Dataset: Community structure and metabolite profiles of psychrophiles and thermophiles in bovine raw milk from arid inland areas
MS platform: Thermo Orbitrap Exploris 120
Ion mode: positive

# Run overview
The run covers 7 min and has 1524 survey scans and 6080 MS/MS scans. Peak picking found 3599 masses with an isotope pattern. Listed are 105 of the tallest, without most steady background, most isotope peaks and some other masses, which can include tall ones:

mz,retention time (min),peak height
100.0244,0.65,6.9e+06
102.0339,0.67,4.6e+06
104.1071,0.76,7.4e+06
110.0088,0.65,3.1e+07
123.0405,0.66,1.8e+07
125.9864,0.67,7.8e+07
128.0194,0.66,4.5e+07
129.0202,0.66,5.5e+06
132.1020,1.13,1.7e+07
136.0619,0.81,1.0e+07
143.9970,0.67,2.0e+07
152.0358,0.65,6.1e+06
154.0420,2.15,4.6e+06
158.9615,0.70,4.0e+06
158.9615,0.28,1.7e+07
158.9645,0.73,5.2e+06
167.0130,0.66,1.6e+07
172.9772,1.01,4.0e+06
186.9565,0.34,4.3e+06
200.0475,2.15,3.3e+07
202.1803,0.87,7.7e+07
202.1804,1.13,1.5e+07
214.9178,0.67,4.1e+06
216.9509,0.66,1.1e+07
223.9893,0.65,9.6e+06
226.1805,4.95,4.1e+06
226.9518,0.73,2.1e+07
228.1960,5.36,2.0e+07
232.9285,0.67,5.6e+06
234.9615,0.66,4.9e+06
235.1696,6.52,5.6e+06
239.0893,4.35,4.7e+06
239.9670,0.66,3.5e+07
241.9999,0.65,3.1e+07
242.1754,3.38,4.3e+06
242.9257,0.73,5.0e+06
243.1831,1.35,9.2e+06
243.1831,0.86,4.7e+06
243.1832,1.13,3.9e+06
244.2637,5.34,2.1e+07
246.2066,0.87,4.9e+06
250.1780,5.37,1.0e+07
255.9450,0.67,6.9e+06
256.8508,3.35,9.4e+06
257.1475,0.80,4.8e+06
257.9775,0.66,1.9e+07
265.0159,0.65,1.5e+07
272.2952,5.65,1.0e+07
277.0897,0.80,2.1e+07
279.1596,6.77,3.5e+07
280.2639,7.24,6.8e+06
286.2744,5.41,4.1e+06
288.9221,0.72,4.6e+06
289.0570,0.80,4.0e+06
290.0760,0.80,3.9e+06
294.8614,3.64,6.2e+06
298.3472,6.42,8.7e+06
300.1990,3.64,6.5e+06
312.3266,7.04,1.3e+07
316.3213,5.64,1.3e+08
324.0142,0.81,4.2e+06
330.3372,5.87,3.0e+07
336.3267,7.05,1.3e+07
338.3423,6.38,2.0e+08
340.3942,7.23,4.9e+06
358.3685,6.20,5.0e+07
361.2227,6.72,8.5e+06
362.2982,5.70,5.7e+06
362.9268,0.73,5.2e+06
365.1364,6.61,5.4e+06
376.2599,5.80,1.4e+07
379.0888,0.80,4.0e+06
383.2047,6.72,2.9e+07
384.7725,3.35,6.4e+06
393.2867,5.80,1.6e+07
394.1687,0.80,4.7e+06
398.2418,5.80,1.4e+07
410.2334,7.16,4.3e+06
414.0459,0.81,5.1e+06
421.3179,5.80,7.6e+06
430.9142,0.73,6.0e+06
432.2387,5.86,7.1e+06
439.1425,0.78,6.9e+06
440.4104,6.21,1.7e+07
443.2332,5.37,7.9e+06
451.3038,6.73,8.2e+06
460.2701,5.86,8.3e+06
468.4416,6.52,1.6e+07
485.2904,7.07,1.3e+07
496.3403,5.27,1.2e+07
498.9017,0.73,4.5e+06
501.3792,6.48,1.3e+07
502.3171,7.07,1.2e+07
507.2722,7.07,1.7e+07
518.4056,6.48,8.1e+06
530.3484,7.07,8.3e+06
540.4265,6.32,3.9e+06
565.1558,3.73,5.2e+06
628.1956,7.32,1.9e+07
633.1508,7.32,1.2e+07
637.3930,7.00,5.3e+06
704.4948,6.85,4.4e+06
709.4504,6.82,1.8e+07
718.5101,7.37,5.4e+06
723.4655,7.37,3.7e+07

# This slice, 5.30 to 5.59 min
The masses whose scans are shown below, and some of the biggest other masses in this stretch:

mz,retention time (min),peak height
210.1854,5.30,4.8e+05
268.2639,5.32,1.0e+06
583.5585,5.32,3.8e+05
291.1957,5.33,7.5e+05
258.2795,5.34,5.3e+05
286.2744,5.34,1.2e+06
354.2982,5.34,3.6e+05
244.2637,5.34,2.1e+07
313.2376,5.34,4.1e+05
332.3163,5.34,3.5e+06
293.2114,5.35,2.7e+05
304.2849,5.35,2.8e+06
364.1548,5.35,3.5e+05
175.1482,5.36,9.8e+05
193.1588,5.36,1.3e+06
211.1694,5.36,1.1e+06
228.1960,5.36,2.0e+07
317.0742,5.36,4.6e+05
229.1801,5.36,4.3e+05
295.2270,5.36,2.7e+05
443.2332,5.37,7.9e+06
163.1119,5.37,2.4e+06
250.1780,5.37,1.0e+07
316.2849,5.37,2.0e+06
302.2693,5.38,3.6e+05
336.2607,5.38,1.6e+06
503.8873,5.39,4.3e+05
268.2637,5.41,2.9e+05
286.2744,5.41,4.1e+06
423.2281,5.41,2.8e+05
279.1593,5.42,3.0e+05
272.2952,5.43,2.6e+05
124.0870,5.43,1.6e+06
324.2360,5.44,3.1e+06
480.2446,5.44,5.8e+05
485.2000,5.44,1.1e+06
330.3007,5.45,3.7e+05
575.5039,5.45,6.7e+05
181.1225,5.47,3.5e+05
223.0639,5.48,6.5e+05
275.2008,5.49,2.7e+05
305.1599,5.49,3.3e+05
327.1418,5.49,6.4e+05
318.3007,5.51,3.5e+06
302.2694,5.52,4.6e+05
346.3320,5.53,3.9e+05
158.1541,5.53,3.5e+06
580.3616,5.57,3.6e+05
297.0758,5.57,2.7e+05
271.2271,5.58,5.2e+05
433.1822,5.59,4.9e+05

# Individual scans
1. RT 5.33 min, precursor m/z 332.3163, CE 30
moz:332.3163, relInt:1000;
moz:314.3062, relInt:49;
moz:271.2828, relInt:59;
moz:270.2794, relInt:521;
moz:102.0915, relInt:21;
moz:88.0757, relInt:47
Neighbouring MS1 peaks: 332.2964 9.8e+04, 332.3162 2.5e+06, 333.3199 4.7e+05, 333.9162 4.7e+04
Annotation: Ion C19H42NO3+, likely [M+H]+ of C19H41NO3; structure open.
Ranked candidates for C19H41NO3 [M+H]+:
CCCCCCCCCCCCCN(CCO)CCOCCO (in silico) (0.20)
none of these (0.80)

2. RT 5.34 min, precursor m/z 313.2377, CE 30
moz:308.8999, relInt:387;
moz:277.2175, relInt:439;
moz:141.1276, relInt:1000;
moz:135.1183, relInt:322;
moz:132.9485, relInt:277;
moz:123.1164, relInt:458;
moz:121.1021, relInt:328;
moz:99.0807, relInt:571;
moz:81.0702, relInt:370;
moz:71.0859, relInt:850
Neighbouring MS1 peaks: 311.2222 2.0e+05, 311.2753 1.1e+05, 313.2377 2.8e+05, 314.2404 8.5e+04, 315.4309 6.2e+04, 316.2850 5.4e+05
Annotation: Probably FA 18:2;O2, C18H32O4, as [M+H]+.

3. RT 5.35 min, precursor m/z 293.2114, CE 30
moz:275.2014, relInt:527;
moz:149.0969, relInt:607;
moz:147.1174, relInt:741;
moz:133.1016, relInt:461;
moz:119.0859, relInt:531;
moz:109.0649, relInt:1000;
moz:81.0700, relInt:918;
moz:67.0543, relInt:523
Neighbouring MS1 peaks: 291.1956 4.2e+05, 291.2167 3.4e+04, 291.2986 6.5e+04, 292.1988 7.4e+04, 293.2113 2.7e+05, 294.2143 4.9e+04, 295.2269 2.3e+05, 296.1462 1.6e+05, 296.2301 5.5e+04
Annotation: The ion is C18H29O3+.

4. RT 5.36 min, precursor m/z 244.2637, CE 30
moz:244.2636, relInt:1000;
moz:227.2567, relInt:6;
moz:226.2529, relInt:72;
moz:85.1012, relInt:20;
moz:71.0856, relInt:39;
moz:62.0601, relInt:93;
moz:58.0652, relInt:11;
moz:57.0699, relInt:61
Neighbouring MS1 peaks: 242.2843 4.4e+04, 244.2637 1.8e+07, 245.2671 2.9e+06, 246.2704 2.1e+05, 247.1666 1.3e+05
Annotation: Ion C15H34NO+, likely [M+H]+ of C15H33NO; structure open.

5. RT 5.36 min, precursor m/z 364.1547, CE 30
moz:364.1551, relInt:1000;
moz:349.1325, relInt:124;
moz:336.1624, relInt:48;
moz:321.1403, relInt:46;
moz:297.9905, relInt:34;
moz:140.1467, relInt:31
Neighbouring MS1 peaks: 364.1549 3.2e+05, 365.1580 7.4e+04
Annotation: Ion formula probably C22H22NO4+.

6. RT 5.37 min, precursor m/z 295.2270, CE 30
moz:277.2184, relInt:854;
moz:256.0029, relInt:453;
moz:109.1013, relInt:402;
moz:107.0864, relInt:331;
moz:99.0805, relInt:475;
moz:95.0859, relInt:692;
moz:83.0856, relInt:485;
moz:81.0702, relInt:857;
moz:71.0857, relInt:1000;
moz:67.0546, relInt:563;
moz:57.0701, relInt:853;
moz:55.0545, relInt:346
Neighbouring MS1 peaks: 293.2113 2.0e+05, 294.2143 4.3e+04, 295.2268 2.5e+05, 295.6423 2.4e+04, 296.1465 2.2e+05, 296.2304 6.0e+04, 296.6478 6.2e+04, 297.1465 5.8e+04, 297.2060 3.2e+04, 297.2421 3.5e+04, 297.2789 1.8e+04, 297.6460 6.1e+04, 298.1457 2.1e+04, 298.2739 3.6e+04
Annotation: Ion C18H31O3+, likely [M+H]+ of C18H30O3; structure open.

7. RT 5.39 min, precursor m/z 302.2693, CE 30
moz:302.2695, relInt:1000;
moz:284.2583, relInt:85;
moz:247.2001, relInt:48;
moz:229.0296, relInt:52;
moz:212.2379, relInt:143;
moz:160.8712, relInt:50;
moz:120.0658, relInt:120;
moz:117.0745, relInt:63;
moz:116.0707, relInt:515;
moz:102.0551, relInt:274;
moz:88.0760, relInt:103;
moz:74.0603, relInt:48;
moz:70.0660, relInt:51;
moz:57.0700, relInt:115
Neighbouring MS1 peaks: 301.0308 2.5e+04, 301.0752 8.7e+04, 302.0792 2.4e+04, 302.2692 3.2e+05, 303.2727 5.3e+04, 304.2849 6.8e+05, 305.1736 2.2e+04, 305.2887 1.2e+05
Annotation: Ion C17H36NO3+, likely [M+H]+ of C17H35NO3; structure open.
Ranked candidates for C17H35NO3 [M+H]+:
CCCCCCCCCCCCCNC(C(=O)O)C(C)O (0.15)
N,N-bis(2-hydroxyethyl)tridecanamide, CCCCCCCCCCCCC(=O)N(CCO)CCO (0.06)
none of these (0.79)

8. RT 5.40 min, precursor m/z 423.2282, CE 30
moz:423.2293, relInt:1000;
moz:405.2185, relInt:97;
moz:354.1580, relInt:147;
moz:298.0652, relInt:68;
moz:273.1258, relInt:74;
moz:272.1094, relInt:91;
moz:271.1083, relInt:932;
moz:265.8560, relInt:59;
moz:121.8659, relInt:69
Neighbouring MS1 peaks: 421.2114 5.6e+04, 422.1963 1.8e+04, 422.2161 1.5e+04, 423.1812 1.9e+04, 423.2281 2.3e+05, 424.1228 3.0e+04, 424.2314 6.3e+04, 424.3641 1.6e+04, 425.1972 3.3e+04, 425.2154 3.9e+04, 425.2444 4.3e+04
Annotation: Ion formula probably C25H31N2O4+.

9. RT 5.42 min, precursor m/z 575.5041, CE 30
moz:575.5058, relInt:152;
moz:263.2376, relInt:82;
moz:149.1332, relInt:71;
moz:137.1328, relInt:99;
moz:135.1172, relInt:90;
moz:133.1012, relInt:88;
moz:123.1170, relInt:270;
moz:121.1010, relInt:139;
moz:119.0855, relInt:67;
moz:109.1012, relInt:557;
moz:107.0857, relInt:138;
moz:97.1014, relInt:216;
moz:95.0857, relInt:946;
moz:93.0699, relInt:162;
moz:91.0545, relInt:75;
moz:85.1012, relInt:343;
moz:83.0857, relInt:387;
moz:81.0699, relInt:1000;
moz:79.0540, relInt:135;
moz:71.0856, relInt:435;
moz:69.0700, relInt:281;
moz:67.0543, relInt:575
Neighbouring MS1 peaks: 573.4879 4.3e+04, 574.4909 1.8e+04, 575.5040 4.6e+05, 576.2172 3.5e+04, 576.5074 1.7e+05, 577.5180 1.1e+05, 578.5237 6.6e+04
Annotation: The ion is C37H67O4+. Likely class: Glycerolipids.

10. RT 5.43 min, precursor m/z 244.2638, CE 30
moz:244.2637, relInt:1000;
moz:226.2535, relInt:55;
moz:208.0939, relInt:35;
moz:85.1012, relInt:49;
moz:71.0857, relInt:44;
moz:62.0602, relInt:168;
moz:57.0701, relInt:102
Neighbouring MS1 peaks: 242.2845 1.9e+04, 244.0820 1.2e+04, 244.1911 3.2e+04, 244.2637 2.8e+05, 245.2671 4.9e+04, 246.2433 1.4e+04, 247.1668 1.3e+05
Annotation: The ion is C15H34NO+.

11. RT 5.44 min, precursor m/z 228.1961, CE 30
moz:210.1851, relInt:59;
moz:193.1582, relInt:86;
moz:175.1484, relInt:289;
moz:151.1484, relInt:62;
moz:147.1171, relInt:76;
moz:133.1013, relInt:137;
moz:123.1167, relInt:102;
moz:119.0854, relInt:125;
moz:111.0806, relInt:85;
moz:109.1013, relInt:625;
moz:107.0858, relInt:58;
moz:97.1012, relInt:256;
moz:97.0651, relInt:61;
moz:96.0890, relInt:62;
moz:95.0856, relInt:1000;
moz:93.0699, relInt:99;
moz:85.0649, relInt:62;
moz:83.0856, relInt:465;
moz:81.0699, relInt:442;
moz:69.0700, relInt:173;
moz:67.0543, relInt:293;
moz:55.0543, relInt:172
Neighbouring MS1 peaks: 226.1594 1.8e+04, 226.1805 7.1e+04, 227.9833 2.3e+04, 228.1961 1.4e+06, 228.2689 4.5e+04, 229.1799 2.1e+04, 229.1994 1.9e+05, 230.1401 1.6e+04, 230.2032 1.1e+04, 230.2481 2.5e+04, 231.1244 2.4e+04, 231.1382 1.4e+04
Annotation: The ion is C13H26NO2+. Likely class: Fatty Acyls.

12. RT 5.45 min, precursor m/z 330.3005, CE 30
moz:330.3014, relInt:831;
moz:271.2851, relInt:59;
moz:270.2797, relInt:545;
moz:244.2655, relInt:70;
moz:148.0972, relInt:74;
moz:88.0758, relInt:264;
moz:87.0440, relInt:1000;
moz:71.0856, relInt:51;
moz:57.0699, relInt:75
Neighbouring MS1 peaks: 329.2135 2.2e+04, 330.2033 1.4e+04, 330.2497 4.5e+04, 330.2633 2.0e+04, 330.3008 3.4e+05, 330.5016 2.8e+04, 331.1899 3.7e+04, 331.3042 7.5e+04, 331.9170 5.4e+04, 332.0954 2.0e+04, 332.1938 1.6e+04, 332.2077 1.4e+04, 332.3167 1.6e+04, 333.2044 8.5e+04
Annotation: The ion is C19H40NO3+.

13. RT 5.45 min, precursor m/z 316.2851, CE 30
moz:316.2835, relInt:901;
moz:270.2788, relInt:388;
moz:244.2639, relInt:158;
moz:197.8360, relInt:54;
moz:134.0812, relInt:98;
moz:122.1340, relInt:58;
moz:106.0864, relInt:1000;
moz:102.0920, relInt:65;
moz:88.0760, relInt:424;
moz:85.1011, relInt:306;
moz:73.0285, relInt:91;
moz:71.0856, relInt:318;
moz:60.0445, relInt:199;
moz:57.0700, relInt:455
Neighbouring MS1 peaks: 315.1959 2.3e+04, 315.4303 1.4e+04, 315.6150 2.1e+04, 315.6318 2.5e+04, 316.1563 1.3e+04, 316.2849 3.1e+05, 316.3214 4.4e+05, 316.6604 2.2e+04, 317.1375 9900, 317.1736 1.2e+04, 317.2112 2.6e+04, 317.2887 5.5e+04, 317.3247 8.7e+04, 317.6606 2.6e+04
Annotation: The ion is C18H38NO3+.
Ranked candidates for C18H37NO3 [M+H]+:
N,N-bis(2-hydroxyethyl)tetradecanamide, CCCCCCCCCCCCCC(=O)N(CCO)CCO (0.24)
none of these (0.76)

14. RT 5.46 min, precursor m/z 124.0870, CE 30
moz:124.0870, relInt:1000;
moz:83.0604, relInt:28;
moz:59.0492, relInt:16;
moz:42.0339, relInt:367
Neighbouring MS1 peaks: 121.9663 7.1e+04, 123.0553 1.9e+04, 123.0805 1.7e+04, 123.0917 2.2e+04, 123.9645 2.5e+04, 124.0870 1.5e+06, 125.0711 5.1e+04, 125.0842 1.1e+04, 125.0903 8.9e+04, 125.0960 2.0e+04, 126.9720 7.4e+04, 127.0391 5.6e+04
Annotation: Ion C6H10N3+, likely [M+H]+ of C6H9N3; structure open.
Ranked candidates for C6H9N3 [M+H]+:
2,4,6-trimethyl-1,3,5-triazine, Cc1nc(C)nc(C)n1 (0.43)
3,3'-Iminobispropanenitrile, N#CCCNCCC#N (0.10)
2,5-dimethylpyrimidin-4-amine, Cc1ncc(C)c(N)n1 (0.03)
none of these (0.44)

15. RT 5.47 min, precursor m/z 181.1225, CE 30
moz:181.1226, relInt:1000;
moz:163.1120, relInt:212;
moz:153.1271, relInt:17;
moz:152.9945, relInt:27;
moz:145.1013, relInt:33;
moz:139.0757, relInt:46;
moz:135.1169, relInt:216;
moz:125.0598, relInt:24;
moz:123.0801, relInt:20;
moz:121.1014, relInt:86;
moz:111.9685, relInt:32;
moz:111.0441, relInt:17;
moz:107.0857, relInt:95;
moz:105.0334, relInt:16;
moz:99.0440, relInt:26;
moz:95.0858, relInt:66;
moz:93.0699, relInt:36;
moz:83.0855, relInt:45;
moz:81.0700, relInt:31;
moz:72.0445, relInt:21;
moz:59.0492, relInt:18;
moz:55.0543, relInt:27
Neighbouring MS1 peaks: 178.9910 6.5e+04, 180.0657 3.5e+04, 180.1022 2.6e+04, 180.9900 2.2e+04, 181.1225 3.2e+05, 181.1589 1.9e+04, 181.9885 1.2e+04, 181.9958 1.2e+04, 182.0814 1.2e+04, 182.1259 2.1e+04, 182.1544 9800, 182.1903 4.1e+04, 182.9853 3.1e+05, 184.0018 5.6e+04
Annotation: Level 3: C11H16O2 | [M+H]+ | Dihydroactinidiolide or isomer | CC1(C)CCCC2(C)OC(=O)C=C12

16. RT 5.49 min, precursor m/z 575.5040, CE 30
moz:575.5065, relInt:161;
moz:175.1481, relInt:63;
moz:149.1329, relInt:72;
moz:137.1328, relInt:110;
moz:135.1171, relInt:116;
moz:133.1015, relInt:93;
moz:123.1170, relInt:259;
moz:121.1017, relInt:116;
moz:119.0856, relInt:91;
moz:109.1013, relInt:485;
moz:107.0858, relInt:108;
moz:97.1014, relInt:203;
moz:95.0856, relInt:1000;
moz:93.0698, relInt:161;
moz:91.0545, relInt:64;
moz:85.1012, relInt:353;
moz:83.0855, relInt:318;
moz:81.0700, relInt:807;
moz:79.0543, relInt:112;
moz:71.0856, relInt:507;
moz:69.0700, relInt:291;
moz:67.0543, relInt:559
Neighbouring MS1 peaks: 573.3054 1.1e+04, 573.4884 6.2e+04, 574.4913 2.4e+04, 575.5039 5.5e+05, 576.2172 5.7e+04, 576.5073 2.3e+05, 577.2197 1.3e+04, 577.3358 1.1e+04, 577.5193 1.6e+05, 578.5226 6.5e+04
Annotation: The ion is C37H67O4+.

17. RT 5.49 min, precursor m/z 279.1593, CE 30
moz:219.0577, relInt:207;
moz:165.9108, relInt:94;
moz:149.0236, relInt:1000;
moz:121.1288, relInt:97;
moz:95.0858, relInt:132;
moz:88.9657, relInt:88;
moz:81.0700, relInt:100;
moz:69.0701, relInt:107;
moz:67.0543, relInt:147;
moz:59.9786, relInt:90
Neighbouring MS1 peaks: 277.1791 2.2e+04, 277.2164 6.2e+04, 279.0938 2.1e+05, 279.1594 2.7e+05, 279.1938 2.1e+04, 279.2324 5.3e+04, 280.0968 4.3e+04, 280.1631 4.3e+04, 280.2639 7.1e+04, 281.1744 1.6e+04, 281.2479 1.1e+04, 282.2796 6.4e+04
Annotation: Ion C16H23O4+, likely [M+H]+ of C16H22O4; structure open. Likely class: Benzene and substituted derivatives.
Ranked candidates for C16H22O4 [M+H]+:
Dibutyl phthalate, CCCCOC(=O)c1ccccc1C(=O)OCCCC (0.21)
none of these (0.79)

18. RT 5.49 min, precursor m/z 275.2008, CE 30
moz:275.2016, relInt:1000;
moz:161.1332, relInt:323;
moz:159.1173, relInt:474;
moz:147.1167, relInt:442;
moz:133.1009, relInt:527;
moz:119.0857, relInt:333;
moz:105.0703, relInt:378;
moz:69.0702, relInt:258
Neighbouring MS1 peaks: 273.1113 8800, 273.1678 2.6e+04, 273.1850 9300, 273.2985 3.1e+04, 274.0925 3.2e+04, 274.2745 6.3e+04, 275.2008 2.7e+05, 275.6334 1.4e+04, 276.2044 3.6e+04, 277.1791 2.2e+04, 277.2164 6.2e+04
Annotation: The ion is C18H27O2+.

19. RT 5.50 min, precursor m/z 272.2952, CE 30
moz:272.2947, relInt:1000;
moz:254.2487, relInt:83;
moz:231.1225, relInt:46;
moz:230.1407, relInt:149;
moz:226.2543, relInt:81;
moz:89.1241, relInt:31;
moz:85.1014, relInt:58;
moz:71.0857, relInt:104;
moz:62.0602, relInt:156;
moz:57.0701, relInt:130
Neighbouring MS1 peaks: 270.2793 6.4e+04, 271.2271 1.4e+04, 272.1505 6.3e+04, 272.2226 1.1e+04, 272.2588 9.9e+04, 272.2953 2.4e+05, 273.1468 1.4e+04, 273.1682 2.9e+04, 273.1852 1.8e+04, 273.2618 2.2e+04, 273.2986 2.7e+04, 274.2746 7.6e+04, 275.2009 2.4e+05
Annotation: Ion C17H38NO+, likely [M+H]+ of C17H37NO; structure open.
Ranked candidates for C17H37NO [M+H]+:
CCCCCCCCCCCCCC(C)NCCO (in silico) (0.17)
none of these (0.83)

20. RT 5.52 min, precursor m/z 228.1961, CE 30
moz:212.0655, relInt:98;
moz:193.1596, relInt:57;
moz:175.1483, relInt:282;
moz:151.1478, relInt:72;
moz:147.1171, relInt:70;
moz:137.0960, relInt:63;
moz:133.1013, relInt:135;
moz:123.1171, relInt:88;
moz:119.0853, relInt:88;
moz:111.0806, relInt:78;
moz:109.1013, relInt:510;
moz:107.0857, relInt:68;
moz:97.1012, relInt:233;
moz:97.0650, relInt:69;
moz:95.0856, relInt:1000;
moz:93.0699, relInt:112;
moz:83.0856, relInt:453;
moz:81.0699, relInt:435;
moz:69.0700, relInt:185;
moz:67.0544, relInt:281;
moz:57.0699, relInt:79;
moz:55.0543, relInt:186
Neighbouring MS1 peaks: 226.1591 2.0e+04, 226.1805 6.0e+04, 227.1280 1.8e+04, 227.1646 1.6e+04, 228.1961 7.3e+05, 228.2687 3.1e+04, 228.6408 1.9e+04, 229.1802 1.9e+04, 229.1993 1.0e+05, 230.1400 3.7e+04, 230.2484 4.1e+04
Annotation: The ion is C13H26NO2+. Likely class: Fatty Acyls.

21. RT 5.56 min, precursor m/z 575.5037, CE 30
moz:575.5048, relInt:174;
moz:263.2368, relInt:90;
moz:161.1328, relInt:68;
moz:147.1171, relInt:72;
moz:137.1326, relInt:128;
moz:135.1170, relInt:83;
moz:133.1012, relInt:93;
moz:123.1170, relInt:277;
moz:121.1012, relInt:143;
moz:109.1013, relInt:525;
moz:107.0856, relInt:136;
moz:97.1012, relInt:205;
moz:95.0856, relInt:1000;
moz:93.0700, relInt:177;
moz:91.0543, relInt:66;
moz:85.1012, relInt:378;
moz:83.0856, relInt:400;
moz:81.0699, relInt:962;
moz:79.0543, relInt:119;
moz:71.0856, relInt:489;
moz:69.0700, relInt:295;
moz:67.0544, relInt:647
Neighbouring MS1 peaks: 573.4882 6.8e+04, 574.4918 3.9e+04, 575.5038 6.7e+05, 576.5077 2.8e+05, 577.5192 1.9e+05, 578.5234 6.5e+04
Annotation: The ion is C37H67O4+. Likely class: Glycerolipids.

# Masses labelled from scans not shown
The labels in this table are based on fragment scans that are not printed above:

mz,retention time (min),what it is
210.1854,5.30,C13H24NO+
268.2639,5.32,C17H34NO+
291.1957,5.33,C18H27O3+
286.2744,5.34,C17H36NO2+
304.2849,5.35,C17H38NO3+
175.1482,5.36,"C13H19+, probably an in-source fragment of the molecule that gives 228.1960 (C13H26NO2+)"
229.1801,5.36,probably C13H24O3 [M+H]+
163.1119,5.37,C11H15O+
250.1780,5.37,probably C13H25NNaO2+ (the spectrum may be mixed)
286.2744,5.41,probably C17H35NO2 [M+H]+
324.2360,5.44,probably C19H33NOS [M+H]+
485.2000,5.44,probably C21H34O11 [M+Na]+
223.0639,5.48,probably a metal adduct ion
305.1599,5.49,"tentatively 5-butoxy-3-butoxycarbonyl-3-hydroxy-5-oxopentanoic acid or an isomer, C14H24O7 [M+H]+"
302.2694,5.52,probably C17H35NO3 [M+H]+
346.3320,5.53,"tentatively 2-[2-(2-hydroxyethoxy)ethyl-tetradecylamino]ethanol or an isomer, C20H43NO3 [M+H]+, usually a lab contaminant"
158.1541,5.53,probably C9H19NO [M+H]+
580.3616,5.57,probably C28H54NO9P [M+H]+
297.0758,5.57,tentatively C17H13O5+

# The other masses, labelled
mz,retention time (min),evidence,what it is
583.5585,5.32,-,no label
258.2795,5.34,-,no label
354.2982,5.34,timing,probably [M+Na]+ of the molecule that gives 332.3163 (C19H41NO3)
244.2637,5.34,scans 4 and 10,probably C15H33NO [M+H]+
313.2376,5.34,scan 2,"likely FA 18:2;O2, C18H32O4 [M+H]+"
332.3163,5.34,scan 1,probably C19H41NO3 [M+H]+
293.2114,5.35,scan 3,C18H29O3+
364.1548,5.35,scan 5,tentatively C22H22NO4+
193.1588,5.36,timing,probably [M+H-2H2O]+ of the molecule that gives 229.1801 (C13H24O3)
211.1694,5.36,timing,probably [M+H-H2O]+ of the molecule that gives 229.1801 (C13H24O3)
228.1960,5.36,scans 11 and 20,C13H26NO2+
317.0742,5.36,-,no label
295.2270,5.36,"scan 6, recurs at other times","probably C18H30O3 [M+H]+ (perhaps background, or a peak's tail)"
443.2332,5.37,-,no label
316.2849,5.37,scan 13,C18H38NO3+
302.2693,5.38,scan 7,probably C17H35NO3 [M+H]+
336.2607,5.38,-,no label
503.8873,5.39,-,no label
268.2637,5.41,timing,probably [M+H-H2O]+ of the molecule that gives 286.2744 (C17H35NO2)
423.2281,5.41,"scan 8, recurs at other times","tentatively C25H31N2O4+ (perhaps background, or a peak's tail)"
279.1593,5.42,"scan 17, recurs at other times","probably C16H22O4 [M+H]+ (perhaps background, or a peak's tail)"
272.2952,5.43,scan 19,probably C17H37NO [M+H]+
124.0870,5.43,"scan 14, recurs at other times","probably C6H9N3 [M+H]+ (perhaps background, or a peak's tail)"
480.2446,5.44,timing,probably [M+NH4]+ of the molecule that gives 485.2000 (C21H34O11)
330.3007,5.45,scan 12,C19H40NO3+
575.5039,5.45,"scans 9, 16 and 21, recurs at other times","C37H67O4+ (perhaps background, or a peak's tail)"
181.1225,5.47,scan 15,"tentatively Dihydroactinidiolide or an isomer, C11H16O2 [M+H]+"
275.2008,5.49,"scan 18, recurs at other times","C18H27O2+ (perhaps background, or a peak's tail)"
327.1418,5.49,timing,probably [M+Na]+ of the molecule that gives 305.1599 (C14H24O7)
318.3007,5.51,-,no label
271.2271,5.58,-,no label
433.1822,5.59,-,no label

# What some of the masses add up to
- At 5.34 min, 2 masses probably come from one molecule, C19H41NO3: 332.3163 [M+H]+ and 354.2982 [M+Na]+.
- At 5.36 min, 3 masses probably come from one molecule, C13H24O3: 229.1801 [M+H]+, 211.1694 [M+H-H2O]+ and 193.1588 [M+H-2H2O]+.
- At 5.41 min, 2 masses probably come from one molecule, C17H35NO2: 286.2744 [M+H]+ and 268.2637 [M+H-H2O]+.
- At 5.44 min, 2 masses probably come from one molecule, C21H34O11: 485.2000 [M+Na]+ and 480.2446 [M+NH4]+.
- At 5.49 min, 2 masses probably come from one molecule, tentatively 5-butoxy-3-butoxycarbonyl-3-hydroxy-5-oxopentanoic acid or an isomer (C14H24O7): 305.1599 [M+H]+ and 327.1418 [M+Na]+.